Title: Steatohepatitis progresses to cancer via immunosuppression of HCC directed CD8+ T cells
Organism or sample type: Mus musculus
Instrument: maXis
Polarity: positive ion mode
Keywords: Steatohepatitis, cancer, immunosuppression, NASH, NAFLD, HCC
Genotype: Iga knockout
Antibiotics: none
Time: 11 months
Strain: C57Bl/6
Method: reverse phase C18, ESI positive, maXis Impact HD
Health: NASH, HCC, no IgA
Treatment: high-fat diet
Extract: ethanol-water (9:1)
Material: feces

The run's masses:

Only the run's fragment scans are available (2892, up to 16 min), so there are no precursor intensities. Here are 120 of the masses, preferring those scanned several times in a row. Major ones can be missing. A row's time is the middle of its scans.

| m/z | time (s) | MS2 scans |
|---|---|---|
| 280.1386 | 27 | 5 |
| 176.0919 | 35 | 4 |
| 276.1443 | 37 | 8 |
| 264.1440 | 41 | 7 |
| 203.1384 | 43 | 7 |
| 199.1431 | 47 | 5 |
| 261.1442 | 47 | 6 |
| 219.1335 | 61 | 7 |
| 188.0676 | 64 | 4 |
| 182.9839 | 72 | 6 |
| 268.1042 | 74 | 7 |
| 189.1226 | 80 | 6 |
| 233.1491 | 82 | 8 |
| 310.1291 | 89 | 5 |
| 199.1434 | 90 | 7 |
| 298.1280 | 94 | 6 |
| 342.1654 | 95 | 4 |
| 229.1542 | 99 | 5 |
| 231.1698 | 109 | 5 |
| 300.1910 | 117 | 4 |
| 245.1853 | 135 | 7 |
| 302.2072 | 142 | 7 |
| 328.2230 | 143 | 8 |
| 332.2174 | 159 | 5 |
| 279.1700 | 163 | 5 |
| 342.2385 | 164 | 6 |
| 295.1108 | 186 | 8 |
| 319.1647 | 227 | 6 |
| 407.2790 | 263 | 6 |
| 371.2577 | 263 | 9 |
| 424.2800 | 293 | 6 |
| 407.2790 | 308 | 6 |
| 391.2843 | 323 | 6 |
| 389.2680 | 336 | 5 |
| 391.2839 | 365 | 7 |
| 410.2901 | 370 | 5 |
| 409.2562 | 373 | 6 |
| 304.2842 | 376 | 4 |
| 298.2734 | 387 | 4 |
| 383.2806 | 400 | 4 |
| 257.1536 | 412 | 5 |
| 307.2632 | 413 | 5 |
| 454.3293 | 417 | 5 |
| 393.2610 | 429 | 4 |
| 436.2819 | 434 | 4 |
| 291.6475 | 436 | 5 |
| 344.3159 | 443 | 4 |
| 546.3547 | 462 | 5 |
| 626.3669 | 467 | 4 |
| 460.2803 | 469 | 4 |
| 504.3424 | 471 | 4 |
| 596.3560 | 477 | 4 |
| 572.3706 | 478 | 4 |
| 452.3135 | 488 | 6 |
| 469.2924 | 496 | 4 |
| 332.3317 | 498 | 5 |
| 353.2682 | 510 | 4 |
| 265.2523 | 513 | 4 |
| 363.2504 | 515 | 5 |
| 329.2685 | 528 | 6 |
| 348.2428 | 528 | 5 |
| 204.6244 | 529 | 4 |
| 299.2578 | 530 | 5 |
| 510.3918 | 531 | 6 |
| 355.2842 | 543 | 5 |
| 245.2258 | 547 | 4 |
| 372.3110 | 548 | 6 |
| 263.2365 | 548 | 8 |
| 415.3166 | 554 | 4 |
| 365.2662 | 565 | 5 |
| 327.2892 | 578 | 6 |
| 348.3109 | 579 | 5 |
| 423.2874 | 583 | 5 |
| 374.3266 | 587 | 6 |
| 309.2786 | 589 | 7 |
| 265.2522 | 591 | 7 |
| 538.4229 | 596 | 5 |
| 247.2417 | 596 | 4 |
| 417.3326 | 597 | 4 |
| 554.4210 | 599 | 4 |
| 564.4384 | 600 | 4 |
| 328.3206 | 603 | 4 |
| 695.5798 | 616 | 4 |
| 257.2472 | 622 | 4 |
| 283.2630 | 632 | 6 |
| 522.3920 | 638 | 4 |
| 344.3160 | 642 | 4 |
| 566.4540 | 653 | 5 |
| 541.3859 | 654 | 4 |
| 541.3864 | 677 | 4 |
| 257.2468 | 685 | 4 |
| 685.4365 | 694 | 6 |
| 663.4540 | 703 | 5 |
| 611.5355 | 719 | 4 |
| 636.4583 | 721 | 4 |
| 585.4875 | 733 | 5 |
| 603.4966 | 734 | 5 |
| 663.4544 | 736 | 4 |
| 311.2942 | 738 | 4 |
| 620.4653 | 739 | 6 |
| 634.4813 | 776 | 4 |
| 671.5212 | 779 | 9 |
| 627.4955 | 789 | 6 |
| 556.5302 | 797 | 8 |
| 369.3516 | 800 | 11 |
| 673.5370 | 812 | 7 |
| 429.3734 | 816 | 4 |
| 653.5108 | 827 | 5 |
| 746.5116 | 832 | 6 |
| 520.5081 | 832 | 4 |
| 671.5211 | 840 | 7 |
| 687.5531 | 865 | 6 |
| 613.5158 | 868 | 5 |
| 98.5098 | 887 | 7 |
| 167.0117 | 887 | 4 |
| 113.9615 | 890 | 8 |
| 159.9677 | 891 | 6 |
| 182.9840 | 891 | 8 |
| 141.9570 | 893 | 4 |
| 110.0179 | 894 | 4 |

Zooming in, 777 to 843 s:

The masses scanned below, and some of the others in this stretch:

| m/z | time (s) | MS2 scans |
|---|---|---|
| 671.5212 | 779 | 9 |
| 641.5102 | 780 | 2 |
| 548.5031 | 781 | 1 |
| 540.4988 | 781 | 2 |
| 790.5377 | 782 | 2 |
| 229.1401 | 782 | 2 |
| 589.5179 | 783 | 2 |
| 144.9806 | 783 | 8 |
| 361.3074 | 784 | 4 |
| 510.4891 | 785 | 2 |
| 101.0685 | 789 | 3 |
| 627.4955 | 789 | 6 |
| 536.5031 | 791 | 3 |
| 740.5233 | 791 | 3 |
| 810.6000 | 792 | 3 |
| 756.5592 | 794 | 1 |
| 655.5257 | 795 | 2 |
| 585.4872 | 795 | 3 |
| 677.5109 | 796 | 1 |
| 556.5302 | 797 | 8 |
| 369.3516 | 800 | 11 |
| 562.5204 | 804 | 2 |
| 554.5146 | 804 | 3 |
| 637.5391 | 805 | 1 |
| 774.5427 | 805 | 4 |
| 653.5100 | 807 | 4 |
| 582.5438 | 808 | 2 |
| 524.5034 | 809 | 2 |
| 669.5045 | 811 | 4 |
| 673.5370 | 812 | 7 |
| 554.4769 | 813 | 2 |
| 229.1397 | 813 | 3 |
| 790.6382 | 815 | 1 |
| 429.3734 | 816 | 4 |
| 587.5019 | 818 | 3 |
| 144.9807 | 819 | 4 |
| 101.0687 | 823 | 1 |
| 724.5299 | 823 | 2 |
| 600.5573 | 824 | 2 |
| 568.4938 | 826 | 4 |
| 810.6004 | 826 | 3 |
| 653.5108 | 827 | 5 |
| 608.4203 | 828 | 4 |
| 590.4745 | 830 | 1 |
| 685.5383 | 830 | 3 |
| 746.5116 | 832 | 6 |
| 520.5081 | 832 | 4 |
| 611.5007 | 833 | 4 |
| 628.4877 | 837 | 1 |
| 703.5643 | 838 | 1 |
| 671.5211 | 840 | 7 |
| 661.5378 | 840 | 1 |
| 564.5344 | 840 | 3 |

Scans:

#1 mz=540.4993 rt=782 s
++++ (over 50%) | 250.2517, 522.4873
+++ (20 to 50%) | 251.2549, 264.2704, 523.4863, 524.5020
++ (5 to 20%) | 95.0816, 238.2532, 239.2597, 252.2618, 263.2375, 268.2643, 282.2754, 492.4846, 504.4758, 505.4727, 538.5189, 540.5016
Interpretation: Ion formula C33H66NO4+; adduct and structure open. A better scan would help confirm this. (p = 0.97).
Annotated peaks: 250.2517 C17H32N+; 504.4758 C33H62NO2+ (loss of 2 H2O); 522.4873 C33H64NO3+ (loss of H2O); 540.5016 precursor

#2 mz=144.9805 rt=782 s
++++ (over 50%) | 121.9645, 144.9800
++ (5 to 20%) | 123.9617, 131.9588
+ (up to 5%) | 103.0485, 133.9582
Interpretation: Reads as inorganic or metal-containing ion. (p = 0.80)

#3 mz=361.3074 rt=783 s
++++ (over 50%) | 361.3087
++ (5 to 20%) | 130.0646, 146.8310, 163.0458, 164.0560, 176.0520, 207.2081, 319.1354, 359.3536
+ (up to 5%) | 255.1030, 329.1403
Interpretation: By mass alone: 130.0646 C9H8N+. Often a marker: 130.0646 (indole methylene); isomers are possible. No formula scored well. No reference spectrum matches.

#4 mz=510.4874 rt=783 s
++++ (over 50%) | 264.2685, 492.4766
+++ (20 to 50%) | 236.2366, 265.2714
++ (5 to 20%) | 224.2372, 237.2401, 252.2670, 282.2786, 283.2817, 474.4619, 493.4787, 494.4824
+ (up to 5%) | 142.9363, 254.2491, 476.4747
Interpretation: ceramide; Cer 32:1;O2; C32H63NO3; [M+H]+.
Annotated peaks: 236.2366 C16H30N+; 252.2670 C17H34N+; 282.2786 C18H36NO+; 492.4766 C32H62NO2+ (loss of H2O)

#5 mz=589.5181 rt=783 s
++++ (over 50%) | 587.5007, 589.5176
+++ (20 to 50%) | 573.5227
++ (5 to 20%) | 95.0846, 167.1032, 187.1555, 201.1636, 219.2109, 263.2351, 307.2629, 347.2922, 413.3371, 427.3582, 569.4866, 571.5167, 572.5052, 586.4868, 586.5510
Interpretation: Best ion formula, uncertain: C38H69O4+.

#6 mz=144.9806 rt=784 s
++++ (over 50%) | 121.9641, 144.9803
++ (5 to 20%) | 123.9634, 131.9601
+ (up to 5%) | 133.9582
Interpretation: Reads as inorganic or metal-containing ion. (p = 0.80)

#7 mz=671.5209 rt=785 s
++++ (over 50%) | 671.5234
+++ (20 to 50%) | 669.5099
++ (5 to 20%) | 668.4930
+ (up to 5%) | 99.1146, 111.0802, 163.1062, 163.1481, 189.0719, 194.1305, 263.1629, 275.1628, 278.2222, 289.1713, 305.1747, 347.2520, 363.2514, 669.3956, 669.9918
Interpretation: By mass alone: 163.1062 C6H15N2O3+, 111.0802 C7H11O+. No formula scored well. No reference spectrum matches.

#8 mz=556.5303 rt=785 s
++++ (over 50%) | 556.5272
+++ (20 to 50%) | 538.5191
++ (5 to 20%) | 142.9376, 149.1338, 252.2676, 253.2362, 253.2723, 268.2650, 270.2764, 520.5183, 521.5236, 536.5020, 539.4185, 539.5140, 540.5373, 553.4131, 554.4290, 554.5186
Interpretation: C34H70NO4+; most likely C34H69NO4 as [M+H]+. No structure assigned.

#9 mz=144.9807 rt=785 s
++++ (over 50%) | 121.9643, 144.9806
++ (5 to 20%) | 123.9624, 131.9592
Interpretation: Reads as inorganic or metal-containing ion. (p = 0.80)

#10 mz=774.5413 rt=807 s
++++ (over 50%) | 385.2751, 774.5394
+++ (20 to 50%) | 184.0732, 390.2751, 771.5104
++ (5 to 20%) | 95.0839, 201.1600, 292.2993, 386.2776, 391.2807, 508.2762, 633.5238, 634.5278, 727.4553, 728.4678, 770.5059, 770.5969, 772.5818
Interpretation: Ion formula C45H77NO7P+; adduct and structure open. (p = 1.00). Class: Glycerophospholipids.
Annotated peaks: 184.0732 C5H15NO4P+; 292.2993 C20H38N+; 385.2751 C28H35N+•; 390.2751 C20H41NO4P+; 633.5238 C39H72NO3P+•; 774.5394 precursor

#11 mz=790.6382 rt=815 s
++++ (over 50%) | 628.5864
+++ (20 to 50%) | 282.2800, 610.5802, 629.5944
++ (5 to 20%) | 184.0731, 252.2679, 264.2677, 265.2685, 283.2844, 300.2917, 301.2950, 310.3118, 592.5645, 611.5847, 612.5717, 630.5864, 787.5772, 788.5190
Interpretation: C44H88NO10+; most likely C44H87NO10 as [M+H]+. No structure assigned. (p = 0.92). Class: Sphingolipids.
Annotated peaks: 252.2679 C17H34N+; 264.2677 C18H34N+; 592.5645 C38H74NO3+; 628.5864 C38H78NO5+

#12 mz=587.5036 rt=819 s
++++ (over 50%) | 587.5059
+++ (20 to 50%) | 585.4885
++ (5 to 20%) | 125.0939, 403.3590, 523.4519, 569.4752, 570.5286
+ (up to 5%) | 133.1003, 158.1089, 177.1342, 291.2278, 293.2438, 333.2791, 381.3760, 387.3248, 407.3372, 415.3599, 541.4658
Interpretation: By mass alone: 133.1003 C10H13+. No formula scored well. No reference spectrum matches.

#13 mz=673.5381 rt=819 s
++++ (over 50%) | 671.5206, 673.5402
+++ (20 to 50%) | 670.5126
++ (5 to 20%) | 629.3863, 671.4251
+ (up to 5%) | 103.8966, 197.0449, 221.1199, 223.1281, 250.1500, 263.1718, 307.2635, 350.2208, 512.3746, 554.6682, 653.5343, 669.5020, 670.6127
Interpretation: Best ion formula, uncertain: C42H73O6+. A better scan would help confirm this.

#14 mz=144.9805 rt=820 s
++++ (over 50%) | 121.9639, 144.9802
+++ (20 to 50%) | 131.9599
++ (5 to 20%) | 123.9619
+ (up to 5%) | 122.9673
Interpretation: Reads as inorganic or metal-containing ion. (p = 0.80)

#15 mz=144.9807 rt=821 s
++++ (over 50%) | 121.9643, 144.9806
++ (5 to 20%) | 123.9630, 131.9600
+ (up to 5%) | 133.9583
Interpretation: Reads as inorganic or metal-containing ion. (p = 0.80)

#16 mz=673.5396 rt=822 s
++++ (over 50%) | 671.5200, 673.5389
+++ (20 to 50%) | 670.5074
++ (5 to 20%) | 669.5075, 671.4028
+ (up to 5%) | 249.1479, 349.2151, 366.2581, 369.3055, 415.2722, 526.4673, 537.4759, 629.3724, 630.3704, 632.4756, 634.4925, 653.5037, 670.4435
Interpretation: Best ion formula, uncertain: C42H73O6+.

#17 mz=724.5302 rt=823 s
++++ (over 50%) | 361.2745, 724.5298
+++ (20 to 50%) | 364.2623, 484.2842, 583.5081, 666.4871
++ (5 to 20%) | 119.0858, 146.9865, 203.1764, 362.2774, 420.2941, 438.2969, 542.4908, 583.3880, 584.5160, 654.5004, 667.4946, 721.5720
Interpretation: Mass differences fit C2H8NO4P to 583.5081. No formula scored well. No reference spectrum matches.

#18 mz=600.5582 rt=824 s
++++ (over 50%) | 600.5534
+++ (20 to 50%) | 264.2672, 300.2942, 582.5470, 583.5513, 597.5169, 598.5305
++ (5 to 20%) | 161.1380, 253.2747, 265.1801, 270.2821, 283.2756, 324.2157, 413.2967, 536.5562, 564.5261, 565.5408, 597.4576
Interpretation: Best ion formula, uncertain: C36H74NO5+. A better scan would help confirm this.

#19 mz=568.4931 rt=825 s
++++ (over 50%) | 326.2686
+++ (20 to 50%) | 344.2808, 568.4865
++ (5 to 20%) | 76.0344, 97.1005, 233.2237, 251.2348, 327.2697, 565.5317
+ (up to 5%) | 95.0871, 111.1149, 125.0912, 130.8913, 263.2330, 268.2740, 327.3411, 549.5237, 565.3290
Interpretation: C34H66NO5+; most likely C34H65NO5 as [M+H]+. No structure assigned. A better scan would help confirm this. (p = 0.70).
Chance of each structure for C34H65NO5 [M+H]+: 2-(9-undecanoyloxyhenicosanoylamino)acetic acid, CCCCCCCCCCCCC(CCCCCCCC(=O)NCC(=O)O)OC(=O)CCCCCCCCCC, p=0.06; CC(C)CCCCCCCCCCCC(=O)OC(CCCCCCCCCCCC(C)C)CC(=O)NCC(=O)O, p=0.06; 2-(7-icosanoyloxydodecanoylamino)acetic acid, CCCCCCCCCCCCCCCCCCCC(=O)OC(CCCCC)CCCCCC(=O)NCC(=O)O, p=0.05; 2-(8-hexadecanoyloxyhexadecanoylamino)acetic acid, CCCCCCCCCCCCCCCC(=O)OC(CCCCCCCC)CCCCCCC(=O)NCC(=O)O, p=0.04; NAGly 15:0/17:0, CCCCCCCCCCCCCCC(=O)OC(CCCCCCCC)CCCCCCCC(=O)NCC(=O)O, p=0.04; other, p=0.75
Annotated peaks: 97.1005 C7H13+; 251.2348 C17H31O+; 326.2686 C19H36NO3+; 568.4865 precursor

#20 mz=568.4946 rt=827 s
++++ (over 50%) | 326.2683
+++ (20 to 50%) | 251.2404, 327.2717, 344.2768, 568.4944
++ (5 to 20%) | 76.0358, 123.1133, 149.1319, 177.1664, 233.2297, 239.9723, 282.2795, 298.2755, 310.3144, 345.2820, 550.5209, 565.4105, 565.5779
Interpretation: C34H66NO5+; most likely C34H65NO5 as [M+H]+. No structure assigned. A better scan would help confirm this. (p = 0.70).
Chance of each structure for C34H65NO5 [M+H]+: 2-(9-undecanoyloxyhenicosanoylamino)acetic acid, CCCCCCCCCCCCC(CCCCCCCC(=O)NCC(=O)O)OC(=O)CCCCCCCCCC, p=0.06; CC(C)CCCCCCCCCCCC(=O)OC(CCCCCCCCCCCC(C)C)CC(=O)NCC(=O)O, p=0.06; 2-(7-icosanoyloxydodecanoylamino)acetic acid, CCCCCCCCCCCCCCCCCCCC(=O)OC(CCCCC)CCCCCC(=O)NCC(=O)O, p=0.05; 2-(8-hexadecanoyloxyhexadecanoylamino)acetic acid, CCCCCCCCCCCCCCCC(=O)OC(CCCCCCCC)CCCCCCC(=O)NCC(=O)O, p=0.04; NAGly 15:0/17:0, CCCCCCCCCCCCCCC(=O)OC(CCCCCCCC)CCCCCCCC(=O)NCC(=O)O, p=0.04; other, p=0.75
Annotated peaks: 149.1319 C11H17+; 326.2683 C19H36NO3+; 344.2768 C19H38NO4+; 568.4944 precursor

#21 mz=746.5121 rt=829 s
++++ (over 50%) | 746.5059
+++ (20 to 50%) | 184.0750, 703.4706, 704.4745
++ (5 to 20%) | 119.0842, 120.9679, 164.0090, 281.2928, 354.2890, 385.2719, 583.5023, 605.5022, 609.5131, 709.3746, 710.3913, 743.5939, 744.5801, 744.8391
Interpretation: Tentatively the lipid PE 38:6 (C43H74NO8P, [M+H-H2O]+).

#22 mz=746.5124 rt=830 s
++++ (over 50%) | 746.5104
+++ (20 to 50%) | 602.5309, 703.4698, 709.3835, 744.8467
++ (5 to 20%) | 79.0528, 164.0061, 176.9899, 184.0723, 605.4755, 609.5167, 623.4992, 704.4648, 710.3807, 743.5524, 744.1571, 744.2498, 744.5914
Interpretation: Best ion formula, uncertain: C43H73NO7P+.

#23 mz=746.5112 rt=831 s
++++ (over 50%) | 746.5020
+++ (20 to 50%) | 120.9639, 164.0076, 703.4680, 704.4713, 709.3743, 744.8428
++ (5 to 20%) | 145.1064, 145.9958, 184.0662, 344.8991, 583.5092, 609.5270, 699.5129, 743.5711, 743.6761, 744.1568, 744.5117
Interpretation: Best ion formula, uncertain: C41H74NNaO7P+. A better scan would help confirm this.

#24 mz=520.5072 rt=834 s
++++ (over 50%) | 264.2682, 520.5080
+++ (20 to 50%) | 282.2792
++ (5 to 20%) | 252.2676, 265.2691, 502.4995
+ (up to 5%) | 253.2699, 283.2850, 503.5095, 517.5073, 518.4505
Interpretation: [M+H-H2O]+ of Cer 18:1;O2/16:0, C34H67NO3 (rule-based lipid annotation).
Annotated peaks: 252.2676 C17H34N+; 264.2682 C18H34N+

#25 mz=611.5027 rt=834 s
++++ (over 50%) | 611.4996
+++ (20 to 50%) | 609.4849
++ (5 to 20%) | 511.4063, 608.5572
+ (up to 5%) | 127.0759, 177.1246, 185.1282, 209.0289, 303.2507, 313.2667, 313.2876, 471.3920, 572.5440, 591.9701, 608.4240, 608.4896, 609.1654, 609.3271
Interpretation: Best ion formula, uncertain: C40H67O4+. A better scan would help confirm this.

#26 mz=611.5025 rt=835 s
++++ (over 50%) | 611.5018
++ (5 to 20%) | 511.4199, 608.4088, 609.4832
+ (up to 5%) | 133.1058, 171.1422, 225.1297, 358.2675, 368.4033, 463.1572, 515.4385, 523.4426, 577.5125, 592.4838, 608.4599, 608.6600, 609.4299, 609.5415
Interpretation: Best ion formula, uncertain: C40H67O4+. A better scan would help confirm this.

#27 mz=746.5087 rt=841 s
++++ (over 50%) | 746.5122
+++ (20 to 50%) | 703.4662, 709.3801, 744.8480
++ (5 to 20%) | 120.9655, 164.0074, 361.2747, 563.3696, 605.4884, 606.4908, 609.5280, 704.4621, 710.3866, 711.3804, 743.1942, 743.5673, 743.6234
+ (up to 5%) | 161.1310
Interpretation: Mass differences fit C2H8NO4P to 605.4884. By mass alone: 161.1310 C12H17+. No formula scored well. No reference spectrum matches.

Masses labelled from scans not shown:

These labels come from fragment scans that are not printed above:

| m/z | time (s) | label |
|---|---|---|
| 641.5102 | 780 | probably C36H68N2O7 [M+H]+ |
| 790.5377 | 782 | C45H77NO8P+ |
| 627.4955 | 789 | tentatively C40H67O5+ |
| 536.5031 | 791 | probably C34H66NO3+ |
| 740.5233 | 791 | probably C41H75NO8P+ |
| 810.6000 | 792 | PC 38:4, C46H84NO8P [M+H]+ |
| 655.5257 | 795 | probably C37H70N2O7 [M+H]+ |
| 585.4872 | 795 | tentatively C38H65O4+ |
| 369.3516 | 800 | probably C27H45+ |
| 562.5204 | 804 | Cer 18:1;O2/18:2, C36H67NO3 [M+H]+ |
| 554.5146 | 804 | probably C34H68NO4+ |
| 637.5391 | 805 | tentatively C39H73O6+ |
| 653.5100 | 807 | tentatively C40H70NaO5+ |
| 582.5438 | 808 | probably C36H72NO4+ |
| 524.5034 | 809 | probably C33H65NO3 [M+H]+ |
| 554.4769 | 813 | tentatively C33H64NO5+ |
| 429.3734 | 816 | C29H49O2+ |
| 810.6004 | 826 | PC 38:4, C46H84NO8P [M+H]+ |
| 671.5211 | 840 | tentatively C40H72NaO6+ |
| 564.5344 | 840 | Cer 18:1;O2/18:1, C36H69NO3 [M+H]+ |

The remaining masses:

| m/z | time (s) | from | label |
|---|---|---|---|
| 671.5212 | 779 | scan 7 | no label |
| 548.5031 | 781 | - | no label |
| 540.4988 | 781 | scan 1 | probably C33H66NO4+ |
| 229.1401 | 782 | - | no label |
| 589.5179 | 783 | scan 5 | tentatively C38H69O4+ |
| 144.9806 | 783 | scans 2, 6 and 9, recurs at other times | probably an inorganic or metal-containing ion (perhaps background, or a peak's tail) |
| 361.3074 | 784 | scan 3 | no label |
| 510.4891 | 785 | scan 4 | Cer 32:1;O2, C32H63NO3 [M+H]+ |
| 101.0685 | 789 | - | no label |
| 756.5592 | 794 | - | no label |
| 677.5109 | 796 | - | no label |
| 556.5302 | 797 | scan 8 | probably C34H69NO4 [M+H]+ |
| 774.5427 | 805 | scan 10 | C45H77NO7P+ |
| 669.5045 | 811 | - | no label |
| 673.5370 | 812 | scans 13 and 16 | tentatively C42H73O6+ |
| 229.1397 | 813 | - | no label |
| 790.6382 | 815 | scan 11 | probably C44H87NO10 [M+H]+ |
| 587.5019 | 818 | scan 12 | no label |
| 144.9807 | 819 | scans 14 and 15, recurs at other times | probably an inorganic or metal-containing ion (perhaps background, or a peak's tail) |
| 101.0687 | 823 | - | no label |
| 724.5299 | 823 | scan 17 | no label |
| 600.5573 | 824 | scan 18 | tentatively C36H74NO5+ |
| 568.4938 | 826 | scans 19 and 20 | probably C34H65NO5 [M+H]+ |
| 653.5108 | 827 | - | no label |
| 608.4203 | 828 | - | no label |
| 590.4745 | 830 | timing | probably [M+Na]+ of the molecule that gives 568.4938 (C34H65NO5) |
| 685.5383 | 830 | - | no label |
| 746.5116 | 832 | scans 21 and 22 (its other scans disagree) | tentatively PE 38:6, C43H74NO8P [M+H-H2O]+ |
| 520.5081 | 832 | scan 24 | Cer 18:1;O2/16:0, C34H67NO3 [M+H-H2O]+ |
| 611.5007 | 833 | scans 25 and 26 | tentatively C40H67O4+ |
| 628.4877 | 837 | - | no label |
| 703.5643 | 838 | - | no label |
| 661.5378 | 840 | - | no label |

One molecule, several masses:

- At 826 s, 2 masses probably come from one molecule, C34H65NO5: 568.4938 [M+H]+ and 590.4745 [M+Na]+.